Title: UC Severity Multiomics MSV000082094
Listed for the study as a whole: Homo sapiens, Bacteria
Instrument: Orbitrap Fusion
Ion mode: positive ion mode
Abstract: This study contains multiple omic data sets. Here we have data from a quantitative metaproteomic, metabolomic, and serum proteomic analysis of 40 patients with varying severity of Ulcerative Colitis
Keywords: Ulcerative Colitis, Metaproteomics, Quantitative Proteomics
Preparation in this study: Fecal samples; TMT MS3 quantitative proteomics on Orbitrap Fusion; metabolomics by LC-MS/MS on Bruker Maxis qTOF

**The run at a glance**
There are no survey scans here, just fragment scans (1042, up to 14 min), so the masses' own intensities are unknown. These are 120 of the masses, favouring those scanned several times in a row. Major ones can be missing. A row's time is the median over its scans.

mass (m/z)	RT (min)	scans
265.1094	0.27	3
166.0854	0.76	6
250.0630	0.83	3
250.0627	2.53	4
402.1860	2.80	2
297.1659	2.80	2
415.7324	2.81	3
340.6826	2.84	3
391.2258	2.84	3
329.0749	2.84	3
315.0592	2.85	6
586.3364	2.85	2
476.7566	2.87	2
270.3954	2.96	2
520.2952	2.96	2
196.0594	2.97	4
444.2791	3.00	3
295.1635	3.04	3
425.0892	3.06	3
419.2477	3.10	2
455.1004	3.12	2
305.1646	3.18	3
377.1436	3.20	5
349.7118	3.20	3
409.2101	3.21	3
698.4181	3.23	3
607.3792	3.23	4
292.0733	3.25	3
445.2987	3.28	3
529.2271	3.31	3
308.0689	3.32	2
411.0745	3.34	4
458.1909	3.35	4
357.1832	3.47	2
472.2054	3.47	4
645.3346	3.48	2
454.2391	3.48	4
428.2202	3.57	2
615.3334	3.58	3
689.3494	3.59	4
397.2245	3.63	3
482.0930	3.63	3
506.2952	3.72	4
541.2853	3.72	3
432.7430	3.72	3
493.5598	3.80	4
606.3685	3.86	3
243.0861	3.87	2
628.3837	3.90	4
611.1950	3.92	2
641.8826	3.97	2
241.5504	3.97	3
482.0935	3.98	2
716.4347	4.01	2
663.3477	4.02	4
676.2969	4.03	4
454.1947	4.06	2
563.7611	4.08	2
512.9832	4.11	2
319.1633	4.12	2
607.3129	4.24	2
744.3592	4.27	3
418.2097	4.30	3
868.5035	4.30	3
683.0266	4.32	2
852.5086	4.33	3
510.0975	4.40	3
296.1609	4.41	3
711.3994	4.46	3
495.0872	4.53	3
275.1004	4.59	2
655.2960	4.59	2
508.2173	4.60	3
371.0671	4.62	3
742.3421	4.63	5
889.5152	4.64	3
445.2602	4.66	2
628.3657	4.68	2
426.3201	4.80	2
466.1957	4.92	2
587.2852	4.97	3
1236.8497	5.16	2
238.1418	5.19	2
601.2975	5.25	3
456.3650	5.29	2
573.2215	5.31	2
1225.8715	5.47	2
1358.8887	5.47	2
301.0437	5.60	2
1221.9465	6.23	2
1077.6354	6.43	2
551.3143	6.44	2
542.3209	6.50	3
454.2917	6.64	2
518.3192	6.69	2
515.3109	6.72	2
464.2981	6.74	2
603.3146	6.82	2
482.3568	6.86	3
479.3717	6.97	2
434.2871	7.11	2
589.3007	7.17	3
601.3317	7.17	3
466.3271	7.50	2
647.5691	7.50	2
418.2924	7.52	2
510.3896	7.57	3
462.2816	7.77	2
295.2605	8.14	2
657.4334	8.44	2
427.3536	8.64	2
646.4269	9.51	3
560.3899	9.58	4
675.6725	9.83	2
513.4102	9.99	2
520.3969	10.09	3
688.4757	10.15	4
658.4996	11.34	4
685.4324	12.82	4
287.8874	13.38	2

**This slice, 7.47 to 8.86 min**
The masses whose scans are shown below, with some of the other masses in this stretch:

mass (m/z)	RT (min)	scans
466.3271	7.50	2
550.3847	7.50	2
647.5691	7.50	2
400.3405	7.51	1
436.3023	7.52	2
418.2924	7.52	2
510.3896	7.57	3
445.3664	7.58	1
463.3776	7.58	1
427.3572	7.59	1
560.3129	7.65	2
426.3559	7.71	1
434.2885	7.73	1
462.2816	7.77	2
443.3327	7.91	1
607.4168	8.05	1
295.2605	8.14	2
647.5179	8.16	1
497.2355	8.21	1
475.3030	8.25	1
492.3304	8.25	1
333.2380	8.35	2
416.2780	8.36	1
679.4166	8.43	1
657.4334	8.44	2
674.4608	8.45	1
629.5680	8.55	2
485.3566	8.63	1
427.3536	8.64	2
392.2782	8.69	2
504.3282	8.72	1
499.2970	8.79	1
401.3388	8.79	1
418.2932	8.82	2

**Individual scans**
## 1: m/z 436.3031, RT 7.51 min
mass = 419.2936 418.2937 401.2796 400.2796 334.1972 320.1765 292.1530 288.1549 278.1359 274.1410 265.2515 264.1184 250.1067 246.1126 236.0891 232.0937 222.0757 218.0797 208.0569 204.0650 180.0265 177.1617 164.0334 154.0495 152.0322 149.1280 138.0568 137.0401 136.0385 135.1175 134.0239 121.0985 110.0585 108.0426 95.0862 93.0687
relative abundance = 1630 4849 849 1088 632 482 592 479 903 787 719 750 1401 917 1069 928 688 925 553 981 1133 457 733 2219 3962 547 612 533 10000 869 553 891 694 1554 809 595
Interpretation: Ion C25H42NO5+, likely [M+H]+ of C25H41NO5; structure open. Estimated probability 0.98. Likely class: Benzene and substituted derivatives.
Chance of each structure for C25H41NO5 [M+H]+:
- CCCCCCC(O)CCCCCCCCCCC(=O)Nc1ccc(O)c(C(=O)O)c1 (in silico): 21%
- other: 79%
Fragment ions:
- 418.2937: C25H40NO4+ (loss of H2O)
- 292.1530: C16H22NO4+
- 278.1359: C15H20NO4+
- 265.2515: C18H33O+
- 250.1067: C13H16NO4+
- 222.0757: C11H12NO4+
- 218.0797: C12H12NO3+
- 204.0650: C11H10NO3+
- 164.0334: C8H6NO3+
- 154.0495: C7H8NO3+
- 136.0385: C7H6NO2+
- 135.1175: C10H15+
- 134.0239: C7H4NO2+
- 95.0862: C7H11+
- 93.0687: C7H9+

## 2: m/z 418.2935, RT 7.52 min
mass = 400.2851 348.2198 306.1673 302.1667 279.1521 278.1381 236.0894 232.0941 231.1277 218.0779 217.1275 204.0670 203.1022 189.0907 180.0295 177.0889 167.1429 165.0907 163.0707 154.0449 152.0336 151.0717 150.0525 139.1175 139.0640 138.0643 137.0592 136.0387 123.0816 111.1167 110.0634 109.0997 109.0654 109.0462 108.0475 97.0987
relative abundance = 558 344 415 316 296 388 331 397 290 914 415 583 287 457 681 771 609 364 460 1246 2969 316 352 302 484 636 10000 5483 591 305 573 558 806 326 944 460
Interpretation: Comes out with scan 1, and together they fit one molecule, C25H41NO5, as [M+H]+ there and [M+H-H2O]+ here. From this scan alone: A weak lead: FA 18:1 amide of 5-aminosalicylic acid, C25H39NO4, [M+H]+. Estimated probability 0.69.
Fragment ions:
- 400.2851: C25H38NO3+ (loss of H2O)
- 306.1673: C17H24NO4+
- 189.0907: C12H13O2+
- 180.0295: C8H6NO4+
- 167.1429: C11H19O+
- 152.0336: C7H6NO3+
- 137.0592: C8H9O2+
- 136.0387: C7H6NO2+
- 109.0997: C8H13+
- 109.0654: C7H9O+

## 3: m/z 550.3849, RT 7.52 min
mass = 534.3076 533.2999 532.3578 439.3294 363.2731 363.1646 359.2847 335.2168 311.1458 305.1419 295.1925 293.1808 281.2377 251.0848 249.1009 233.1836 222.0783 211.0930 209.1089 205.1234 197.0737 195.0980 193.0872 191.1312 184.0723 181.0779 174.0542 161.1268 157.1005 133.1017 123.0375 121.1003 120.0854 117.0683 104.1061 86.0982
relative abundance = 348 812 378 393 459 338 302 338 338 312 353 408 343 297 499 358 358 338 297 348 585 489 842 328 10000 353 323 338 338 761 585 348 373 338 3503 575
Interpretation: [M+H]+ of LPC 20:1, C28H56NO7P (rule-based lipid annotation).
Fragment ions:
- 184.0723: C5H15NO4P+
- 133.1017: C10H13+
- 104.1061: C5H14NO+

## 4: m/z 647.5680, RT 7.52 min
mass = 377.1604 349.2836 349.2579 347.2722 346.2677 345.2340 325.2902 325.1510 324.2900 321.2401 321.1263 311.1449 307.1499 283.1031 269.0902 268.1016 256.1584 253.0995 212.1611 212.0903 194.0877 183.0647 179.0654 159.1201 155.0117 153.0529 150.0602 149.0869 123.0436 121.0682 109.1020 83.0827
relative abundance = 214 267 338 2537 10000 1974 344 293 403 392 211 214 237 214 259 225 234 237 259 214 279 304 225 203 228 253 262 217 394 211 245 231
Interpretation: Ion formula probably C40H75N2O4+. A better scan would help confirm this.

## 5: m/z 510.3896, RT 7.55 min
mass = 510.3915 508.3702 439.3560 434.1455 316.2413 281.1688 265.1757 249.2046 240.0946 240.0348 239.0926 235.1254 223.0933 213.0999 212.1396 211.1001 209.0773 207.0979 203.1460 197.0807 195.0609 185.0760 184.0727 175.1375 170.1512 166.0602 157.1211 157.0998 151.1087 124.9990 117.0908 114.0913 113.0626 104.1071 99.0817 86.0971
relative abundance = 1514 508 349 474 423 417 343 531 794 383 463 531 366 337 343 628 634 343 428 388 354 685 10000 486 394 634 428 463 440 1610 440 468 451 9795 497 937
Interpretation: Probably LPC O-18:0, C26H56NO6P, as [M+H]+. Estimated probability 0.73.
Fragment ions:
- 510.3915: precursor
- 184.0727: C5H15NO4P+
- 157.1211: C9H17O2+
- 157.0998: C12H13+
- 124.9990: C2H6O4P+
- 117.0908: C6H13O2+
- 114.0913: C6H12NO+
- 104.1071: C5H14NO+
- 86.0971: C5H12N+

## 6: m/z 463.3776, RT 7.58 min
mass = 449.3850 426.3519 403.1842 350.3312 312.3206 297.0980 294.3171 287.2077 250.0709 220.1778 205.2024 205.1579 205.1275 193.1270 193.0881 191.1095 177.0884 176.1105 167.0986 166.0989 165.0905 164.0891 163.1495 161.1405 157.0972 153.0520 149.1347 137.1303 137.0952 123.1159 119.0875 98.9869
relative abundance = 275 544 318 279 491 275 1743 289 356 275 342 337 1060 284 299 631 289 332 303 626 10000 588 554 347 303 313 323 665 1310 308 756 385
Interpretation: Ion C29H51O4+, likely [M+H]+ of C29H50O4; structure open. Estimated probability 0.82. Likely class: Prenol lipids.
Chance of each structure for C29H50O4 [M+H]+:
- Cc1c(C)c2c(c(C)c1O)CCC(C)(CCCC(C)CC(O)CC(C)CCCC(C)(C)O)O2: 23%
- Cc1c(C)c2c(c(C)c1O)CCC(C)(CCCC(C)CCCC(C)(O)CCCC(C)(C)O)O2: 10%
- other: 67%
Fragment ions:
- 165.0905: C10H13O2+
- 137.0952: C9H13O+

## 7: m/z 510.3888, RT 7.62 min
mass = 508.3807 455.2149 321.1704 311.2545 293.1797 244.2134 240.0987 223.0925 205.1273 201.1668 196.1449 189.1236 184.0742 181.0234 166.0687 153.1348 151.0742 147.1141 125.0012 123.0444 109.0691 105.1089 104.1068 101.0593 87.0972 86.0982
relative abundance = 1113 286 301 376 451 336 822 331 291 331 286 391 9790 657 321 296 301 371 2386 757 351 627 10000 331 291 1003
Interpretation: Probably LPC O-18:0, C26H56NO6P, as [M+H]+. Estimated probability 0.74.
Fragment ions:
- 240.0987: C8H19NO5P+
- 123.0444: C7H7O2+
- 104.1068: C5H14NO+

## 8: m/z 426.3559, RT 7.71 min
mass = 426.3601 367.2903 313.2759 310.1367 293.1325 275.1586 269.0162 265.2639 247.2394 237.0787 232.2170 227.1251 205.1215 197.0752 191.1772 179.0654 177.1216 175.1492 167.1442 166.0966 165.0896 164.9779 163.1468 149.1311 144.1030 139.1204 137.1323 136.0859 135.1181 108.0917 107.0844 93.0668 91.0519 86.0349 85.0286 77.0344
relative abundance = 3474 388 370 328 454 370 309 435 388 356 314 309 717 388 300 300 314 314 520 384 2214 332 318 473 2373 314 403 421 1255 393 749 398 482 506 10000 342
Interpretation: The ion is C25H48NO4+. A better scan would help confirm this. Estimated probability 0.95.
Fragment ions:
- 426.3601: precursor
- 205.1215: C13H17O2+
- 165.0896: C10H13O2+
- 149.1311: C11H17+
- 137.1323: C10H17+
- 107.0844: C8H11+
- 85.0286: C4H5O2+

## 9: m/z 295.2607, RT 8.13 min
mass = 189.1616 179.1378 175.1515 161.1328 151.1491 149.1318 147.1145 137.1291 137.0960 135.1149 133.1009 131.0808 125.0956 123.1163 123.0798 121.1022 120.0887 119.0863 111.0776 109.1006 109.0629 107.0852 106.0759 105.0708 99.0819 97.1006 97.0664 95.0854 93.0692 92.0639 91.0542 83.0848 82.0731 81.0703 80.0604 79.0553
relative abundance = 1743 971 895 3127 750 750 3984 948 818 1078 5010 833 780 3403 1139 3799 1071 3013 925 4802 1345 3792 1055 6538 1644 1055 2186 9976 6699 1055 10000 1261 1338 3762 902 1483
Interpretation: The ion is C19H35O2+. A better scan would help confirm this. Estimated probability 0.98.
Fragment ions:
- 161.1328: C12H17+
- 149.1318: C11H17+
- 137.0960: C9H13O+
- 133.1009: C10H13+
- 125.0956: C8H13O+
- 123.1163: C9H15+
- 123.0798: C8H11O+
- 119.0863: C9H11+
- 109.1006: C8H13+
- 107.0852: C8H11+
- 105.0708: C8H9+
- 97.1006: C7H13+
- 95.0854: C7H11+
- 93.0692: C7H9+
- 91.0542: C7H7+
- 83.0848: C6H11+
- 81.0703: C6H9+

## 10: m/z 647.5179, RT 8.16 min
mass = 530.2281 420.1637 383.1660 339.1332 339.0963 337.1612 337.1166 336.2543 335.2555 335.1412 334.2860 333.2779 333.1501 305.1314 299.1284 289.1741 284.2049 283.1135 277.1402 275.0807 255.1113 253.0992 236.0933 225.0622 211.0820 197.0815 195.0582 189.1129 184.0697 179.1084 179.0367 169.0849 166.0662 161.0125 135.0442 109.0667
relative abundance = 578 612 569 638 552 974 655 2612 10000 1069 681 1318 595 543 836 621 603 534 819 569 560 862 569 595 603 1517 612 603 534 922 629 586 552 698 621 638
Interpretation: Ion formula probably C38H72NaO6+. This ion alone may not settle the call. Estimated probability 0.80.
Fragment ions:
- 283.1135: C12H20NaO6+
- 277.1402: C14H22NaO4+
- 197.0815: C10H13O4+
- 189.1129: C9H17O4+
- 169.0849: C9H13O3+
- 135.0442: C8H7O2+

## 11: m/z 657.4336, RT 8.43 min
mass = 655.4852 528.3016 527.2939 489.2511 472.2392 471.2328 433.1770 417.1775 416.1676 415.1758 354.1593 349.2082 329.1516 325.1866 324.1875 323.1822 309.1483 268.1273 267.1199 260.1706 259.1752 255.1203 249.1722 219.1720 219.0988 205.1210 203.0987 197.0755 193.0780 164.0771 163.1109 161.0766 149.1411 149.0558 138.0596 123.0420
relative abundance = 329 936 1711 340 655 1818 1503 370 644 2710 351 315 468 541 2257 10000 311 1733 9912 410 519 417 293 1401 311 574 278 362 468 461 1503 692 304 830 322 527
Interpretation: Tentatively CC(C)(C)c1cc(CCC(=O)OCC(CO)(CO)COC(=O)CCc2cc(C(C)(C)C)c(O)c(C(C)(C)C)c2)cc(C(C)(C)C)c1O (C39H60O8, [M+H]+). Estimated probability 0.62. Likely class: Benzene and substituted derivatives.
Chance of each structure for C39H60O8 [M+H]+:
- CC(C)(C)c1cc(CCC(=O)OCC(CO)(CO)COC(=O)CCc2cc(C(C)(C)C)c(O)c(C(C)(C)C)c2)cc(C(C)(C)C)c1O: 62%
- CC(C)(C)c1cc(CCC(=O)OCC(C)(COC(=O)CCc2cc(C(C)(C)C)c(O)c(C(C)(C)C)c2)C(O)O)cc(C(C)(C)C)c1O: 7%
- other: 31%
Fragment ions:
- 471.2328: C27H35O7+
- 415.1758: C23H27O7+
- 329.1516: C23H21O2+
- 323.1822: C18H27O5+
- 267.1199: C14H19O5+
- 255.1203: C13H19O5+
- 219.1720: C15H23O+
- 205.1210: C13H17O2+
- 163.1109: C11H15O+

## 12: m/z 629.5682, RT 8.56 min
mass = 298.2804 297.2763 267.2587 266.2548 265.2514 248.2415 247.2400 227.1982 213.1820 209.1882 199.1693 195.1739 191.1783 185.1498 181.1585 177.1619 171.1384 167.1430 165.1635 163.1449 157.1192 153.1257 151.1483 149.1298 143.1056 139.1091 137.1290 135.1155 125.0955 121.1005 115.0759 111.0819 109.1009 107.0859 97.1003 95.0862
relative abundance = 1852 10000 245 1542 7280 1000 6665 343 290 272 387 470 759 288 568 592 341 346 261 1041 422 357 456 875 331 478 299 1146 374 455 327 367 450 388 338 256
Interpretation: The ion is C38H77O6+. Estimated probability 0.99. Likely class: Fatty Acyls.
Fragment ions:
- 297.2763: C19H37O2+
- 265.2514: C18H33O+
- 247.2400: C18H31+
- 195.1739: C13H23O+
- 191.1783: C14H23+
- 181.1585: C12H21O+
- 177.1619: C13H21+
- 151.1483: C11H19+
- 135.1155: C10H15+
- 121.1005: C9H13+
- 109.1009: C8H13+

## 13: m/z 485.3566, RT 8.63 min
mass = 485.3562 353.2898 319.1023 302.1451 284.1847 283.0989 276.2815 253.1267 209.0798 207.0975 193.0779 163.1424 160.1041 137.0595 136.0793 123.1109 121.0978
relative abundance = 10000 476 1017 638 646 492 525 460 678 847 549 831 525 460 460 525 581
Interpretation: Ion formula probably C29H50NaO4+. This ion alone may not settle the call.

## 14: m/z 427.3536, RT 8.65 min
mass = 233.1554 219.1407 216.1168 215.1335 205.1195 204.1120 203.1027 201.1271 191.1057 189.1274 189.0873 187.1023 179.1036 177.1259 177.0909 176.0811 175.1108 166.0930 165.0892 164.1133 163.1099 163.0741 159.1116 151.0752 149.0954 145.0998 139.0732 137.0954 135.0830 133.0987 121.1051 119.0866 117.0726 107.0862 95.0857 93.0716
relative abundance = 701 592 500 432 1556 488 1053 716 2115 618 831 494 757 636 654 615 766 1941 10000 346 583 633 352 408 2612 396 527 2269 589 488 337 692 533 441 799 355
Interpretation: Ion formula probably C29H47O2+. A better scan would help confirm this. Some main peaks are unassigned, so the spectrum may be mixed.

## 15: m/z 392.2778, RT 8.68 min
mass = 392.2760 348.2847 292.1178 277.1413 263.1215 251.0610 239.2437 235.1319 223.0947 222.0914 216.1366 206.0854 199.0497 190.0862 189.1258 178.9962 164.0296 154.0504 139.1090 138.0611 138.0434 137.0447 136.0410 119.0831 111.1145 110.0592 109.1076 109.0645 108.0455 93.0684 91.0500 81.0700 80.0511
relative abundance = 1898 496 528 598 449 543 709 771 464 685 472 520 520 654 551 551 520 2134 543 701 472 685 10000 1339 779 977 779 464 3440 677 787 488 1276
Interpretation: Ion formula probably C23H38NO4+. Some main peaks are unassigned, so the spectrum may be mixed.

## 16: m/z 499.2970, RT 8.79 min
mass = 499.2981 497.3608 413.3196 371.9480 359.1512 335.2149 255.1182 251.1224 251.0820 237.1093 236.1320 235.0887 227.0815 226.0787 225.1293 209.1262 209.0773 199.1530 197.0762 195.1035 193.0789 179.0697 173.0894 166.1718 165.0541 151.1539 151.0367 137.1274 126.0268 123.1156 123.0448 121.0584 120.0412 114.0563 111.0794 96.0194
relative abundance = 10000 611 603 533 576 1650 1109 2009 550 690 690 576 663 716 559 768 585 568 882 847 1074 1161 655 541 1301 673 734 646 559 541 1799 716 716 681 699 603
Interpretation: By mass alone: 123.0448 C7H7O2+. Formula: undetermined. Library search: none.

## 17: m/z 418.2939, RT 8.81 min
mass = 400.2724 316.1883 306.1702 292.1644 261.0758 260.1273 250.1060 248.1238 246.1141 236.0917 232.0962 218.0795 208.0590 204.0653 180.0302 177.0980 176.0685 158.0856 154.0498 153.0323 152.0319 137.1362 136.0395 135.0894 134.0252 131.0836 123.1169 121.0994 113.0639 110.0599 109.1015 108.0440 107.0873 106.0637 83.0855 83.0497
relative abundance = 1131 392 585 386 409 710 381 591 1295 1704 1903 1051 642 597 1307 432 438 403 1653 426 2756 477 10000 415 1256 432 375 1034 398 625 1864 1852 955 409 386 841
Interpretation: Ion C25H40NO4+, likely [M+H]+ of C25H39NO4; structure open. Estimated probability 0.93. Likely class: Benzene and substituted derivatives.
Fragment ions:
- 306.1702: C17H24NO4+
- 260.1273: C15H18NO3+
- 236.0917: C12H14NO4+
- 232.0962: C13H14NO3+
- 218.0795: C12H12NO3+
- 208.0590: C10H10NO4+
- 204.0653: C11H10NO3+
- 154.0498: C7H8NO3+
- 136.0395: C7H6NO2+
- 110.0599: C6H8NO+
- 109.1015: C8H13+
- 108.0440: C6H6NO+
- 106.0637: C7H8N+
- 83.0497: C5H7O+

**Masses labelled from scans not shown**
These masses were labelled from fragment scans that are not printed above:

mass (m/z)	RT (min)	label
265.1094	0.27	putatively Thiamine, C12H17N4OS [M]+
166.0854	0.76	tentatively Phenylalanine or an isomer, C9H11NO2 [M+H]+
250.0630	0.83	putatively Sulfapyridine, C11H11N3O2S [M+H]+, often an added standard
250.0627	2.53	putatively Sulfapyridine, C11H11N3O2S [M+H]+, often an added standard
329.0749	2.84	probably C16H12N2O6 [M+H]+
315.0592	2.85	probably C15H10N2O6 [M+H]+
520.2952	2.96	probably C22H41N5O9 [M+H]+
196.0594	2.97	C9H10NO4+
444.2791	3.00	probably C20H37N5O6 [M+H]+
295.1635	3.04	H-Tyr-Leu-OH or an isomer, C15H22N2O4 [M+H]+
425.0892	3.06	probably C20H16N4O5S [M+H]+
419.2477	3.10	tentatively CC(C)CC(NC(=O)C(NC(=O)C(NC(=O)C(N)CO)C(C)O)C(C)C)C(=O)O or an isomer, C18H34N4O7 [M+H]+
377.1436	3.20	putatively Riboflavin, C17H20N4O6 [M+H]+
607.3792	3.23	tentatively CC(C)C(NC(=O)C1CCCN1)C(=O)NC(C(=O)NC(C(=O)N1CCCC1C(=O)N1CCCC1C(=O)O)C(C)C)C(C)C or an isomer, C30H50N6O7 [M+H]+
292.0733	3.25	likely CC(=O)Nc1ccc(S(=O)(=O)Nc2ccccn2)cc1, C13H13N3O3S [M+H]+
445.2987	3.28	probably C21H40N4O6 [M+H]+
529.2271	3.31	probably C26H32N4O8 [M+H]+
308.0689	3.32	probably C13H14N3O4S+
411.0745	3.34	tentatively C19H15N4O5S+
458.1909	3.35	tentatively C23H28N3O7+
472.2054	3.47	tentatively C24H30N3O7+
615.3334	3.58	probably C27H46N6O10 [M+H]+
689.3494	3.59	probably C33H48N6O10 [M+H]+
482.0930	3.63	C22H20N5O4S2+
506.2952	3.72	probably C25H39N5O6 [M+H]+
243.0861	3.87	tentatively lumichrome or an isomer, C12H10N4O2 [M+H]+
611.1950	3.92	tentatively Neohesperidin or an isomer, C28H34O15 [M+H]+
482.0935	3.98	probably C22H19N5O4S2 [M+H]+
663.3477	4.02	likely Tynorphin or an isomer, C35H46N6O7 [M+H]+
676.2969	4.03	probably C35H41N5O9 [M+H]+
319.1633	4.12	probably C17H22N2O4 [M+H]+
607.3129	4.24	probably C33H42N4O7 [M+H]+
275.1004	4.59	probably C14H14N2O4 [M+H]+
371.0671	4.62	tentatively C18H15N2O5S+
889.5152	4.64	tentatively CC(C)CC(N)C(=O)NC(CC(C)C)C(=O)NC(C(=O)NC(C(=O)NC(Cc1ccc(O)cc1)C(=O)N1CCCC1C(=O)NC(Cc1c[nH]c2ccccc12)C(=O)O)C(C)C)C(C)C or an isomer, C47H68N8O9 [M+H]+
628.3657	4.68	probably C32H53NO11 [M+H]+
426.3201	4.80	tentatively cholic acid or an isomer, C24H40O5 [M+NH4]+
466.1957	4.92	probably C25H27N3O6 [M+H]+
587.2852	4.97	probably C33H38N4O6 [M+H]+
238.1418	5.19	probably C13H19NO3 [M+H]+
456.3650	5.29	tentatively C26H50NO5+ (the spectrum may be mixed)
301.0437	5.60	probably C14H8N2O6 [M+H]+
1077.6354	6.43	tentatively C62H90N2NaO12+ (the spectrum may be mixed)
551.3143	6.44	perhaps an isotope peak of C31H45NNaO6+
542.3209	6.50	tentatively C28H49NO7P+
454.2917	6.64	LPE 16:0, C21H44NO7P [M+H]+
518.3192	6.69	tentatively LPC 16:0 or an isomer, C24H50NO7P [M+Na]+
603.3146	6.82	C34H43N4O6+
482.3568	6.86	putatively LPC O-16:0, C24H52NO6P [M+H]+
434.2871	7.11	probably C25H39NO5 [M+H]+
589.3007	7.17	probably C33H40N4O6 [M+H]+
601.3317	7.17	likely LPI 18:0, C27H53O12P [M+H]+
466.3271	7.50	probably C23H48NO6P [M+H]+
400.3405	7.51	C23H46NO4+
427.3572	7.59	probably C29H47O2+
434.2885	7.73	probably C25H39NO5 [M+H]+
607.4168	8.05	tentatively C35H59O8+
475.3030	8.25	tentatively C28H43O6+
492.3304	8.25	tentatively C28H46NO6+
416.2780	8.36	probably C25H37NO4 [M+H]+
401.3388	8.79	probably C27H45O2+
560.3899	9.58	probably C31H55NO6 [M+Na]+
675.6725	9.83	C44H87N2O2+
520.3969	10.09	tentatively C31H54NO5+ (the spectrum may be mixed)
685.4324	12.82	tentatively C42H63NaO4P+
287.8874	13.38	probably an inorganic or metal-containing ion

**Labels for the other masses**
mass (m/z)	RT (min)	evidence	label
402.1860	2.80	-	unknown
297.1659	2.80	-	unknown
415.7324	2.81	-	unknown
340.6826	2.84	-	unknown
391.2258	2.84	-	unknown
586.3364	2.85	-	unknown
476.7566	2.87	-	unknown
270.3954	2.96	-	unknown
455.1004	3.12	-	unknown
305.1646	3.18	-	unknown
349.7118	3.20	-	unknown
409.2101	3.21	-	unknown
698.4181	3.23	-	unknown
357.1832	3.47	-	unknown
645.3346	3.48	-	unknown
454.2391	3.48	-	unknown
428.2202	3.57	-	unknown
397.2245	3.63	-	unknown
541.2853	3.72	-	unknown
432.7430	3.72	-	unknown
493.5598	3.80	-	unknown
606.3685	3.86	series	likely a PEG-type polymer or detergent, one of a series 44.026 Da apart in neutral mass
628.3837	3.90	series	likely a PEG-type polymer or detergent, one of a series 44.026 Da apart in neutral mass
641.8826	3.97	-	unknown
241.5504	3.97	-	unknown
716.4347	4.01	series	likely a PEG-type polymer or detergent, one of a series 44.026 Da apart in neutral mass
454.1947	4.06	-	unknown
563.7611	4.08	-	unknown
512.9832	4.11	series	likely a PEG-type polymer or detergent, one of a series 44.026 Da apart in neutral mass
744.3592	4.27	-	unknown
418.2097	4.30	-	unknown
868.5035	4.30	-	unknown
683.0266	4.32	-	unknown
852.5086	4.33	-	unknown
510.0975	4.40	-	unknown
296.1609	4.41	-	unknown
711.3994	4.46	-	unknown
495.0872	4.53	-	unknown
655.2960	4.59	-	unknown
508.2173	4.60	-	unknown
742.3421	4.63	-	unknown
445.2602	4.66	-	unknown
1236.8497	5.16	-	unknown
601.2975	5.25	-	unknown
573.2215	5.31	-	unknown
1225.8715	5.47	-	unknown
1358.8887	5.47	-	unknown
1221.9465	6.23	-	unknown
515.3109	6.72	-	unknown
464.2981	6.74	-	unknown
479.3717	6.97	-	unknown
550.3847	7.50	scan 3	LPC 20:1, C28H56NO7P [M+H]+
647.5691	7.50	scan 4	tentatively C40H75N2O4+
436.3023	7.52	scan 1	probably C25H41NO5 [M+H]+
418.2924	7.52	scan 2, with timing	tentatively FA 18:1 amide of 5-aminosalicylic acid, C25H39NO4 [M+H]+, though it may just be [M+H-H2O]+ of the molecule that gives 436.3023 (C25H41NO5)
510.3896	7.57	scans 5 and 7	likely LPC O-18:0, C26H56NO6P [M+H]+
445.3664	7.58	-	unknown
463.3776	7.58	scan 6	probably C29H50O4 [M+H]+
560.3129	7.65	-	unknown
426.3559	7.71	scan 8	probably C25H48NO4+
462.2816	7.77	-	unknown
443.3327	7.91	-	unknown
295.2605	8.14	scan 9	probably C19H35O2+
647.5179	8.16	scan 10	tentatively C38H72NaO6+
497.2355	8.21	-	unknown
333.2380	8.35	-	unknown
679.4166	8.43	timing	probably [M+Na]+ of the molecule that gives 657.4334 (C39H60O8), usually a lab contaminant
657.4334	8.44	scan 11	tentatively CC(C)(C)c1cc(CCC(=O)OCC(CO)(CO)COC(=O)CCc2cc(C(C)(C)C)c(O)c(C(C)(C)C)c2)cc(C(C)(C)C)c1O, C39H60O8 [M+H]+, usually a lab contaminant
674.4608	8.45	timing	probably [M+NH4]+ of the molecule that gives 657.4334 (C39H60O8), usually a lab contaminant
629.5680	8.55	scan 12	C38H77O6+
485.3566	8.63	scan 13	tentatively C29H50NaO4+
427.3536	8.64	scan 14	tentatively C29H47O2+ (the spectrum may be mixed)
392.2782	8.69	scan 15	tentatively C23H38NO4+ (the spectrum may be mixed)
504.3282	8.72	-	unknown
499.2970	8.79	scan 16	unknown
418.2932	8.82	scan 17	probably C25H39NO4 [M+H]+
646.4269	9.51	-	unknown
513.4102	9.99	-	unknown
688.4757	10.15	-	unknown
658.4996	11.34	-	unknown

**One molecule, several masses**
- At 8.44 min, 3 masses probably come from one molecule, tentatively CC(C)(C)c1cc(CCC(=O)OCC(CO)(CO)COC(=O)CCc2cc(C(C)(C)C)c(O)c(C(C)(C)C)c2)cc(C(C)(C)C)c1O (C39H60O8), usually a lab contaminant: 657.4334 [M+H]+, 679.4166 [M+Na]+ and 674.4608 [M+NH4]+.